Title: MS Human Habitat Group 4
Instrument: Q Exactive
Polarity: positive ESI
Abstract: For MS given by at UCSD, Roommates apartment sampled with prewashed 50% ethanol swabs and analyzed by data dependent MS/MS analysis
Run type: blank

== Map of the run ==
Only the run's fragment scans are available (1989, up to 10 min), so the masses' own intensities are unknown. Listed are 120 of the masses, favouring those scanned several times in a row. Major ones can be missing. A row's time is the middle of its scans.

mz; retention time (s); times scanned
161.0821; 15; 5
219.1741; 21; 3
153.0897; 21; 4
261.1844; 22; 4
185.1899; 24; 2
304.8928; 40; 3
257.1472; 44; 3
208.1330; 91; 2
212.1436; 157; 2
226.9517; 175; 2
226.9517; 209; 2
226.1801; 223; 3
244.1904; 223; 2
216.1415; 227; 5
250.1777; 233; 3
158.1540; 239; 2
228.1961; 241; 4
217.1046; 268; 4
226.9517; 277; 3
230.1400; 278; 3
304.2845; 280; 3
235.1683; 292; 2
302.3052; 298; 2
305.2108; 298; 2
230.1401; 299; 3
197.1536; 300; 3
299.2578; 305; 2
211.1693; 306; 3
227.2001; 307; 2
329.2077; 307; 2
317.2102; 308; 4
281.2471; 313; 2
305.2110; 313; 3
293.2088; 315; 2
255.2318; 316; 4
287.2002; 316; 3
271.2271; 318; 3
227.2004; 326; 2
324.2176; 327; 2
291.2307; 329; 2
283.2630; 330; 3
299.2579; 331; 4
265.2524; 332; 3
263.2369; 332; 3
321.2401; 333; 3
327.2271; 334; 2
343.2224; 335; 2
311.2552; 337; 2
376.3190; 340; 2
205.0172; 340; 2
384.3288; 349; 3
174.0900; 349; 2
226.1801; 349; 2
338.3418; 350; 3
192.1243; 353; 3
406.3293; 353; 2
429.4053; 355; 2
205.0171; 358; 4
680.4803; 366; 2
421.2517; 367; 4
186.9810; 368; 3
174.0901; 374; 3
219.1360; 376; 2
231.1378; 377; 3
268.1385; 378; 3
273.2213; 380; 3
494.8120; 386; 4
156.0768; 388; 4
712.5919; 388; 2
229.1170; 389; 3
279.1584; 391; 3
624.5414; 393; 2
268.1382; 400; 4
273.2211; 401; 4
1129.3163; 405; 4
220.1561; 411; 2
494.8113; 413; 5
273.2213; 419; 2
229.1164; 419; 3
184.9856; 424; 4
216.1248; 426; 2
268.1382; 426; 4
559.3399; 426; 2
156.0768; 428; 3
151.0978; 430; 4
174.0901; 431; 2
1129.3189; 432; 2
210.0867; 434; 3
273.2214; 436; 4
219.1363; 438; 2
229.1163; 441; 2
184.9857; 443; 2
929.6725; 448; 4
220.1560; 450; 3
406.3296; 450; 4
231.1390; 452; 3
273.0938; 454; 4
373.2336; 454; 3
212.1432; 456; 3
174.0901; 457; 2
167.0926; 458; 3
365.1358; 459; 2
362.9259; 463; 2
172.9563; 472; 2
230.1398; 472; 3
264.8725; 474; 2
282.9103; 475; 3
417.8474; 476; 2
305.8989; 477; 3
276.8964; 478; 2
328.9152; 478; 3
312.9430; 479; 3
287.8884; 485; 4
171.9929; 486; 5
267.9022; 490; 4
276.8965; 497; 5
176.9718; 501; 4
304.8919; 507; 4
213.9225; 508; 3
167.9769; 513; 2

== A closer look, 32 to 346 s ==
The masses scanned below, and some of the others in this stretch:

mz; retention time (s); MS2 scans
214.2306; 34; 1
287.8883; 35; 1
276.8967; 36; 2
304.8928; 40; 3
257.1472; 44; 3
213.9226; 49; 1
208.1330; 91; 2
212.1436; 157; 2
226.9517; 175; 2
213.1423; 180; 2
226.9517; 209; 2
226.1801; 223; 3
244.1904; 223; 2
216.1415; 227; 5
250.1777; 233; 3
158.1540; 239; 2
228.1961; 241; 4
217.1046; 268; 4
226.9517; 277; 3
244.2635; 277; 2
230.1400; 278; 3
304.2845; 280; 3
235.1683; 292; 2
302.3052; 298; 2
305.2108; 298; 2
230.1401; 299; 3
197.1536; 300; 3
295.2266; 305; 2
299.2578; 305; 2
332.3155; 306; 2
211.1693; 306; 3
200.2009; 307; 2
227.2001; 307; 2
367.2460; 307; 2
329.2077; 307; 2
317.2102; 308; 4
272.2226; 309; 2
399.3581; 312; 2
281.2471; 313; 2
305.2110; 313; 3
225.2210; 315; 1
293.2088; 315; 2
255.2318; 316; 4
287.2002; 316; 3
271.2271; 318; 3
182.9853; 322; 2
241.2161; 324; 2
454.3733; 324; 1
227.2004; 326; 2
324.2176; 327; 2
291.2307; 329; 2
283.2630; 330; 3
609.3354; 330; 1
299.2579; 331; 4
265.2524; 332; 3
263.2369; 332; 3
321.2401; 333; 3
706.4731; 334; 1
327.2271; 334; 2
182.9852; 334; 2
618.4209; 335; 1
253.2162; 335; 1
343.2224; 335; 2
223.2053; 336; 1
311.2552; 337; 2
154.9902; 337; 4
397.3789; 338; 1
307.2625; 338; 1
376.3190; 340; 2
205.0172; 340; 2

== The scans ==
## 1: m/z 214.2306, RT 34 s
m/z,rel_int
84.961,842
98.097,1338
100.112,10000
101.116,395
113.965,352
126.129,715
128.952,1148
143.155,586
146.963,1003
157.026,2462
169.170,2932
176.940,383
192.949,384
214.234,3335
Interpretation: Low-mass fragments fit 143.155 C8H19N2+. No confident formula. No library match.

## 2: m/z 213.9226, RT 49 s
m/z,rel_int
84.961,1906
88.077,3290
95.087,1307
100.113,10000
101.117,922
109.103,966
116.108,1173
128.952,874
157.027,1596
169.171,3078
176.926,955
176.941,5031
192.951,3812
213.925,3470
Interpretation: Reads as inorganic or metal-containing ion. This scan alone may not settle the call. (p = 0.78)

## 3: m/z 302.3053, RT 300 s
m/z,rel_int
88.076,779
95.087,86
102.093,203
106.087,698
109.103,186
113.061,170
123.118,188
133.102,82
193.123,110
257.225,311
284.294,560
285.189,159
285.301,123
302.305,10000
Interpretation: Ion formula C18H40NO2+; adduct and structure open.

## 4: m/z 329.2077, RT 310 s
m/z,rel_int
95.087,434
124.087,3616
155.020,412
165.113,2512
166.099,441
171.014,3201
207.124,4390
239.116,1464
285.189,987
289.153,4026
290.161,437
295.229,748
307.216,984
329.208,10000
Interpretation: Low-mass fragments fit 124.087 C6H10N3+. No confident formula. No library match.

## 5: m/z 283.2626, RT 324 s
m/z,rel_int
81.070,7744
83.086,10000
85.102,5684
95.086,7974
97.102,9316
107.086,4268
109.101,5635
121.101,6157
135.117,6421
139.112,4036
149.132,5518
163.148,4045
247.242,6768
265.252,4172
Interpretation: Level 3: C18H34O2 | [M+H]+ | FA 18:1 or isomer. Belongs to fatty acid.
Annotated peaks:
- 247.242 = C18H31+ (loss of 2 H2O)
- 149.132 = C11H17+
- 139.112 = C9H15O+
- 135.117 = C10H15+
- 121.101 = C9H13+
- 109.101 = C8H13+
- 107.086 = C8H11+
- 97.102 = C7H13+
- 95.086 = C7H11+
- 85.102 = C6H13+
- 83.086 = C6H11+
- 81.070 = C6H9+

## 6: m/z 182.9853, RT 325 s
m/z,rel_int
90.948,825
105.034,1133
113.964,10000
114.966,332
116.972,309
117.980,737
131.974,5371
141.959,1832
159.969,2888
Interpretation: Reads as inorganic or metal-containing ion. (p = 0.80)

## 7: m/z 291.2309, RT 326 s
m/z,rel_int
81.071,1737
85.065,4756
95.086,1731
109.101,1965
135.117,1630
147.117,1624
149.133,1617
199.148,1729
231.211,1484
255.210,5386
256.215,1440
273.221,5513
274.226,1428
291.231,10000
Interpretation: Tentative composition C17H32NaO2+.

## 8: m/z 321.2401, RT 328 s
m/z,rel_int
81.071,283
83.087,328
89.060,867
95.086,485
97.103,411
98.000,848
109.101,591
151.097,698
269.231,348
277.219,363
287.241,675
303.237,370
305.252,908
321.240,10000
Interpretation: Likely formula C18H34O3 ([M+Na]+, ion C18H34NaO3+).

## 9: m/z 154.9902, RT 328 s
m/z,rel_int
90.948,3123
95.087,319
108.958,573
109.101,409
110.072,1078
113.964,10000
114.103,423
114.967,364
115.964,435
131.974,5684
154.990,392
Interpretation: Reads as inorganic or metal-containing ion. (p = 0.80)

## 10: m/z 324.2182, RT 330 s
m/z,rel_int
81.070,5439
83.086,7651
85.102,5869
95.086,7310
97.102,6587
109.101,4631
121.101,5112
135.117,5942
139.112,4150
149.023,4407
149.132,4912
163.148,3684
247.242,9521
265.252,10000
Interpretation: Likely formula C18H26O4 ([M+NH4]+, ion C18H30NO4+). (p = 0.92).
Annotated peaks:
- 163.148 = C12H19+
- 149.132 = C11H17+
- 149.023 = C8H5O3+
- 139.112 = C9H15O+
- 135.117 = C10H15+
- 121.101 = C9H13+
- 109.101 = C8H13+
- 97.102 = C7H13+
- 95.086 = C7H11+
- 85.102 = C6H13+
- 83.086 = C6H11+
- 81.070 = C6H9+

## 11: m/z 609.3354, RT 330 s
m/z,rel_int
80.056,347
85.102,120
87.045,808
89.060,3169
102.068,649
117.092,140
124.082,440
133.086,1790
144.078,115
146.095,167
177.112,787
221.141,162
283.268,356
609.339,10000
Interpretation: Low-mass fragments fit 133.086 C6H13O3+, 89.060 C4H9O2+, 87.045 C4H7O2+. Often a marker: 133.086 (polyethylene glycol unit), 89.060 (polyethylene glycol unit); isomers are possible. No confident formula. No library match.

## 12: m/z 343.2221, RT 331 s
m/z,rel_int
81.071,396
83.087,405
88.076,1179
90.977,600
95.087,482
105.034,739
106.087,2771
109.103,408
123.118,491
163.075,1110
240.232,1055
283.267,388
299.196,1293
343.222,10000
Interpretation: Appears at about the same time as scan 8, and together they fit one molecule, C18H34O3, as [M+Na]+ there and [M+2Na-H]+ here. From this scan alone: Low-mass fragments fit 106.087 C4H12NO2+, 88.076 C4H10NO+. No confident formula. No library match.

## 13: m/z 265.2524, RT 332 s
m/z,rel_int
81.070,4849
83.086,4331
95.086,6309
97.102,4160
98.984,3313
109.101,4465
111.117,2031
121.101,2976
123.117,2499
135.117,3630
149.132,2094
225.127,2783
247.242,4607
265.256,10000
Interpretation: Comes out with scan 5, and together they fit one molecule, C18H34O2, as [M+H]+ there and [M+H-H2O]+ here. Going by this scan only: Precursor loses H2O to 247.242. Low-mass fragments fit 149.132 C11H17+, 135.117 C10H15+, 123.117 C9H15+, 121.101 C9H13+, 111.117 C8H15+, 109.101 C8H13+, 97.102 C7H13+, 95.086 C7H11+, 83.086 C6H11+, 81.070 C6H9+. No confident formula. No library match.

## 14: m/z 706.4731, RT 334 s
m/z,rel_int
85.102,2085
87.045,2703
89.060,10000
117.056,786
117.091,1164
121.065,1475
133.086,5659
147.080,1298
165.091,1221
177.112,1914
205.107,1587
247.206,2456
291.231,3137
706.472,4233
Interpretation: Likely formula C36H64O12 ([M+NH4]+, ion C36H68NO12+). (p = 0.92).
Annotated peaks:
- 706.472 = C36H68NO12+ (precursor)
- 247.206 = C17H27O+
- 205.107 = C9H17O5+
- 177.112 = C8H17O4+
- 165.091 = C10H13O2+
- 147.080 = C10H11O+
- 133.086 = C6H13O3+
- 121.065 = C8H9O+
- 117.091 = C6H13O2+
- 89.060 = C4H9O2+
- 87.045 = C4H7O2+
- 85.102 = C6H13+
Ranked candidates for C36H64O12 [M+NH4]+:
- 0.25 CCCCCCCCCc1ccc(OCCOCCOCCOCCOCCOCCOCCOCCOCCOCCC(=O)O)cc1
- 0.04 CCCCCCCCCc1ccc(OCCOCCOCCOCCOCCOCCOCCOCCOCCOCC(=O)OC)cc1
- 0.71 not listed

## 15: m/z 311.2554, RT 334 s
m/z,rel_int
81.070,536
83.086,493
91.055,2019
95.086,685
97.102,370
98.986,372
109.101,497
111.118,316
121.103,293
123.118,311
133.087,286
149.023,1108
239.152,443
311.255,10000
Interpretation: Tentative composition C17H36NaO3+.

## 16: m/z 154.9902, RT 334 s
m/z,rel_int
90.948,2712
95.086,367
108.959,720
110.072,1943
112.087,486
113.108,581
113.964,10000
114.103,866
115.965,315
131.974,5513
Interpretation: Likely iron adduct ion: FeC4H7N2O+. (p = 0.95)

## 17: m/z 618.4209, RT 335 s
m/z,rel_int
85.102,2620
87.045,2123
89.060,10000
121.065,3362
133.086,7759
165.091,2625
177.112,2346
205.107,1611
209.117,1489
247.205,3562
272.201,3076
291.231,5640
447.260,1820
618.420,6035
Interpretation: Likely formula C32H56O10 ([M+NH4]+, ion C32H60NO10+). (p = 0.98).
Annotated peaks:
- 618.420 = C32H60NO10+ (precursor)
- 447.260 = C22H39O9+
- 209.117 = C12H17O3+
- 205.107 = C9H17O5+
- 177.112 = C8H17O4+
- 165.091 = C10H13O2+
- 133.086 = C6H13O3+
- 121.065 = C8H9O+
- 89.060 = C4H9O2+
- 87.045 = C4H7O2+
- 85.102 = C6H13+

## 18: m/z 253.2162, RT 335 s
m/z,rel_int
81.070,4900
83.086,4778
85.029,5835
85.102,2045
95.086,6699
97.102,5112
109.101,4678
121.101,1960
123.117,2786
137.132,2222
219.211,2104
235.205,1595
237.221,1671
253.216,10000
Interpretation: Ion formula C16H29O2+; adduct and structure open. (p = 1.00). Class: Fatty Acyls.
Annotated peaks:
- 253.216 = C16H29O2+ (precursor)
- 235.205 = C16H27O+ (loss of H2O)
- 137.132 = C10H17+
- 123.117 = C9H15+
- 121.101 = C9H13+
- 109.101 = C8H13+
- 97.102 = C7H13+
- 95.086 = C7H11+
- 85.102 = C6H13+
- 85.029 = C4H5O2+
- 83.086 = C6H11+
- 81.070 = C6H9+

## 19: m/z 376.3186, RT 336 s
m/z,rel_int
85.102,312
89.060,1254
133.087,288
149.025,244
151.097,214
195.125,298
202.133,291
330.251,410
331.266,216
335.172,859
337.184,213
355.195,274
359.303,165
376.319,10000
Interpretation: Tentative composition C22H43NNaO2+. This ion alone may not settle the call.

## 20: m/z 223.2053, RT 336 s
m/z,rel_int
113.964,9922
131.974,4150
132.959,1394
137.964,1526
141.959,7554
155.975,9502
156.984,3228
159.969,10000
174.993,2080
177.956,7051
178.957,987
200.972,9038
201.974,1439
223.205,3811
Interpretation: Likely formula C15H26O ([M+H]+, ion C15H27O+). Much of the strong signal is not assigned to this ion.

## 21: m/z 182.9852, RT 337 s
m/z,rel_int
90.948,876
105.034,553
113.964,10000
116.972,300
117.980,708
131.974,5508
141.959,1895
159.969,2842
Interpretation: Reads as inorganic or metal-containing ion. (p = 0.80)

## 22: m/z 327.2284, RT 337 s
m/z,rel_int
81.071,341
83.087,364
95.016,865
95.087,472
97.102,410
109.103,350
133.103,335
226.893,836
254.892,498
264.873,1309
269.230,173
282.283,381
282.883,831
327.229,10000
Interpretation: This mass peaks at the same time as that of scan 5, and the two masses fit one molecule, C18H34O2, as [M+H]+ there and [M+2Na-H]+ here. Going by this scan only: Tentative composition C17H31N2O4+. This spectrum alone may not be enough to confirm it.

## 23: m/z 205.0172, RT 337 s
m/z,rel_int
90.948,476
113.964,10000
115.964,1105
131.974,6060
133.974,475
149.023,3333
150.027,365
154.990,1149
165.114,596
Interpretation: Likely iron adduct ion: FeC7H9N4+. (p = 0.77)

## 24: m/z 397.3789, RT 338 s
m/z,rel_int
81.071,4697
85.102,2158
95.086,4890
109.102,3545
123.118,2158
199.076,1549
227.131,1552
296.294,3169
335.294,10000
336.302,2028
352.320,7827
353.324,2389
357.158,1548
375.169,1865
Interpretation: Low-mass fragments fit 109.102 C8H13+, 95.086 C7H11+, 85.102 C6H13+, 81.071 C6H9+. No confident formula. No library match.

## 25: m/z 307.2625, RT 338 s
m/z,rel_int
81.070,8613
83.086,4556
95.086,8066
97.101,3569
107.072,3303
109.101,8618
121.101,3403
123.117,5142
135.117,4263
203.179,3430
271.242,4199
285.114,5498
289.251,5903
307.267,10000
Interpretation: Precursor loses 2 H2O to 271.242. Candidate ion formulas, none certain: C20H35O2+, score 0.90. Under C20H35O2+: fragments: 203.179 C15H23+, 135.117 C10H15+, 123.117 C9H15+, 121.101 C9H13+, 109.101 C8H13+, 97.101 C7H13+, 95.086 C7H11+, 83.086 C6H11+, 81.070 C6H9+. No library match.

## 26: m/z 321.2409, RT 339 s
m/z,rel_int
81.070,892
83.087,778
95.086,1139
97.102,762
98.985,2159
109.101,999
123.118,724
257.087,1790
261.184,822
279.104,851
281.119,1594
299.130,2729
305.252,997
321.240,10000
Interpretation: Tentative composition C18H34NaO3+. This scan alone may not settle the call.

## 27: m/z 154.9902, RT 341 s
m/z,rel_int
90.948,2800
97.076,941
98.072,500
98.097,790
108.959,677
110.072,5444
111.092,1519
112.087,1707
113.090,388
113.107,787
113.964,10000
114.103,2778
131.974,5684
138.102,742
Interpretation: Likely iron adduct ion: FeC4H7N2O+. (p = 0.95)

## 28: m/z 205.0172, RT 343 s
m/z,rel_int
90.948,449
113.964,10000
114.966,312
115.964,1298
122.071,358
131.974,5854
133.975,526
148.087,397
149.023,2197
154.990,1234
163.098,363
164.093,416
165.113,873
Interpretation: Likely iron adduct ion: FeC7H9N4+. (p = 0.77)

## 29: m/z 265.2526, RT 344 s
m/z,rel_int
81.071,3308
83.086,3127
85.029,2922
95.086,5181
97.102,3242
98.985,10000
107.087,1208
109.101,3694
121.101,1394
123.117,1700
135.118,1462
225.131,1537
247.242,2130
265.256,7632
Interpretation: This mass peaks at the same time as that of scan 5, and the two masses fit one molecule, C18H34O2, as [M+H]+ there and [M+H-H2O]+ here. Without that clue: Precursor loses H2O to 247.242. Low-mass fragments fit 123.117 C9H15+, 121.101 C9H13+, 109.101 C8H13+, 97.102 C7H13+, 95.086 C7H11+, 83.086 C6H11+, 81.071 C6H9+. No confident formula. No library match.

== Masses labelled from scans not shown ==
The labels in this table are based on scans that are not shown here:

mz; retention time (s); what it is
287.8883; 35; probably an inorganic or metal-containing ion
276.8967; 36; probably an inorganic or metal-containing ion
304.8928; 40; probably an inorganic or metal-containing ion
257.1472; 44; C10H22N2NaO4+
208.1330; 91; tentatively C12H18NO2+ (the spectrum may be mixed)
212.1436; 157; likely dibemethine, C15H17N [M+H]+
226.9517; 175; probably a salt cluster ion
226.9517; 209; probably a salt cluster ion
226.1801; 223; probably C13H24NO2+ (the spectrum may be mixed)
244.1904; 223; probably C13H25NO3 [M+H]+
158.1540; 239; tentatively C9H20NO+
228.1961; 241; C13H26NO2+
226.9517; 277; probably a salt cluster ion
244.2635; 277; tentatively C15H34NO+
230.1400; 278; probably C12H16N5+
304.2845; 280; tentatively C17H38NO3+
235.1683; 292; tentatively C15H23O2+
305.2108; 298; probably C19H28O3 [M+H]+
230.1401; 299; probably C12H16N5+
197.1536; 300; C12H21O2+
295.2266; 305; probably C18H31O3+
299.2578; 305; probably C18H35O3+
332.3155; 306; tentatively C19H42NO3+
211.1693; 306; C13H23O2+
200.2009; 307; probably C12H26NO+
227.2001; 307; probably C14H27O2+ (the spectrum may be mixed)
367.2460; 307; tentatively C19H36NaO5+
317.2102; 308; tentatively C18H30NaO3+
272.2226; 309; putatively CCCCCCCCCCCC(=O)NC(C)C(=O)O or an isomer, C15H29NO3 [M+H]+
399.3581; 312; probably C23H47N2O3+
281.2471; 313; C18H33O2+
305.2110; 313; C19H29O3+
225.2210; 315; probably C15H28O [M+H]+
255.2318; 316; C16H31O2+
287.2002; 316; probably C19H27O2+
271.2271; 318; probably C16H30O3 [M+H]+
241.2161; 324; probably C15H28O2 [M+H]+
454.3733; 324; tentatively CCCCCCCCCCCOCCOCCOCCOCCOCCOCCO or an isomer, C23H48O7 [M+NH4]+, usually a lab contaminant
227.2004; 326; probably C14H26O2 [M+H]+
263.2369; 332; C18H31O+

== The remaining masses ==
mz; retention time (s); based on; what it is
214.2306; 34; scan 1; unknown
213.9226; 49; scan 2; probably an inorganic or metal-containing ion
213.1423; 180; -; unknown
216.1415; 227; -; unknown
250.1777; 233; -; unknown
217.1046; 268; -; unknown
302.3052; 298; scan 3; probably C18H40NO2+
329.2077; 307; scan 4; unknown
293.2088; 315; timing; probably [M+Na]+ of the molecule that gives 271.2271 (C16H30O3)
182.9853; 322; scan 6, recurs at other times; probably an inorganic or metal-containing ion (perhaps background, or a peak's tail)
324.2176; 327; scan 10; probably C18H26O4 [M+NH4]+
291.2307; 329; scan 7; tentatively C17H32NaO2+
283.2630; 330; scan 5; tentatively FA 18:1 or an isomer, C18H34O2 [M+H]+
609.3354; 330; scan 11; unknown
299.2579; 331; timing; probably [M+H]+ of the molecule that gives 321.2401 (C18H34O3)
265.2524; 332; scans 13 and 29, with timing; probably [M+H-H2O]+ of the molecule that gives 283.2630 (tentatively FA 18:1 or an isomer)
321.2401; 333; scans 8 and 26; probably C18H34O3 [M+Na]+
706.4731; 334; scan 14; probably C36H64O12 [M+NH4]+, in a PEG-type series, so probably a contaminant
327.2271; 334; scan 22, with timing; tentatively C17H31N2O4+, though it may just be [M+2Na-H]+ of the molecule that gives 283.2630 (tentatively FA 18:1 or an isomer)
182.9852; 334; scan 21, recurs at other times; probably an inorganic or metal-containing ion (perhaps background, or a peak's tail)
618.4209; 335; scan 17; probably C32H56O10 [M+NH4]+, in a PEG-type series, so probably a contaminant
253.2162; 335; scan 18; C16H29O2+
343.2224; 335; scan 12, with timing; probably [M+2Na-H]+ of the molecule that gives 321.2401 (C18H34O3)
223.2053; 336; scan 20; probably C15H26O [M+H]+ (the spectrum may be mixed)
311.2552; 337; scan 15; tentatively C17H36NaO3+
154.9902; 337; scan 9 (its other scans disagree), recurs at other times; probably an inorganic or metal-containing ion (perhaps background, or a peak's tail)
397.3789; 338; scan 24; unknown
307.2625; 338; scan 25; unknown
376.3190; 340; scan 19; tentatively C22H43NNaO2+
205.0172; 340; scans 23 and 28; probably an iron adduct ion

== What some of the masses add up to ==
- At 318 s, 2 masses probably come from one molecule, C16H30O3: 271.2271 [M+H]+ and 293.2088 [M+Na]+.
- At 330 s, 2 masses probably come from one molecule, tentatively FA 18:1 or an isomer (C18H34O2): 283.2630 [M+H]+ and 265.2524 [M+H-H2O]+.
- At 333 s, 3 masses probably come from one molecule, C18H34O3: 321.2401 [M+Na]+, 299.2579 [M+H]+ and 343.2224 [M+2Na-H]+.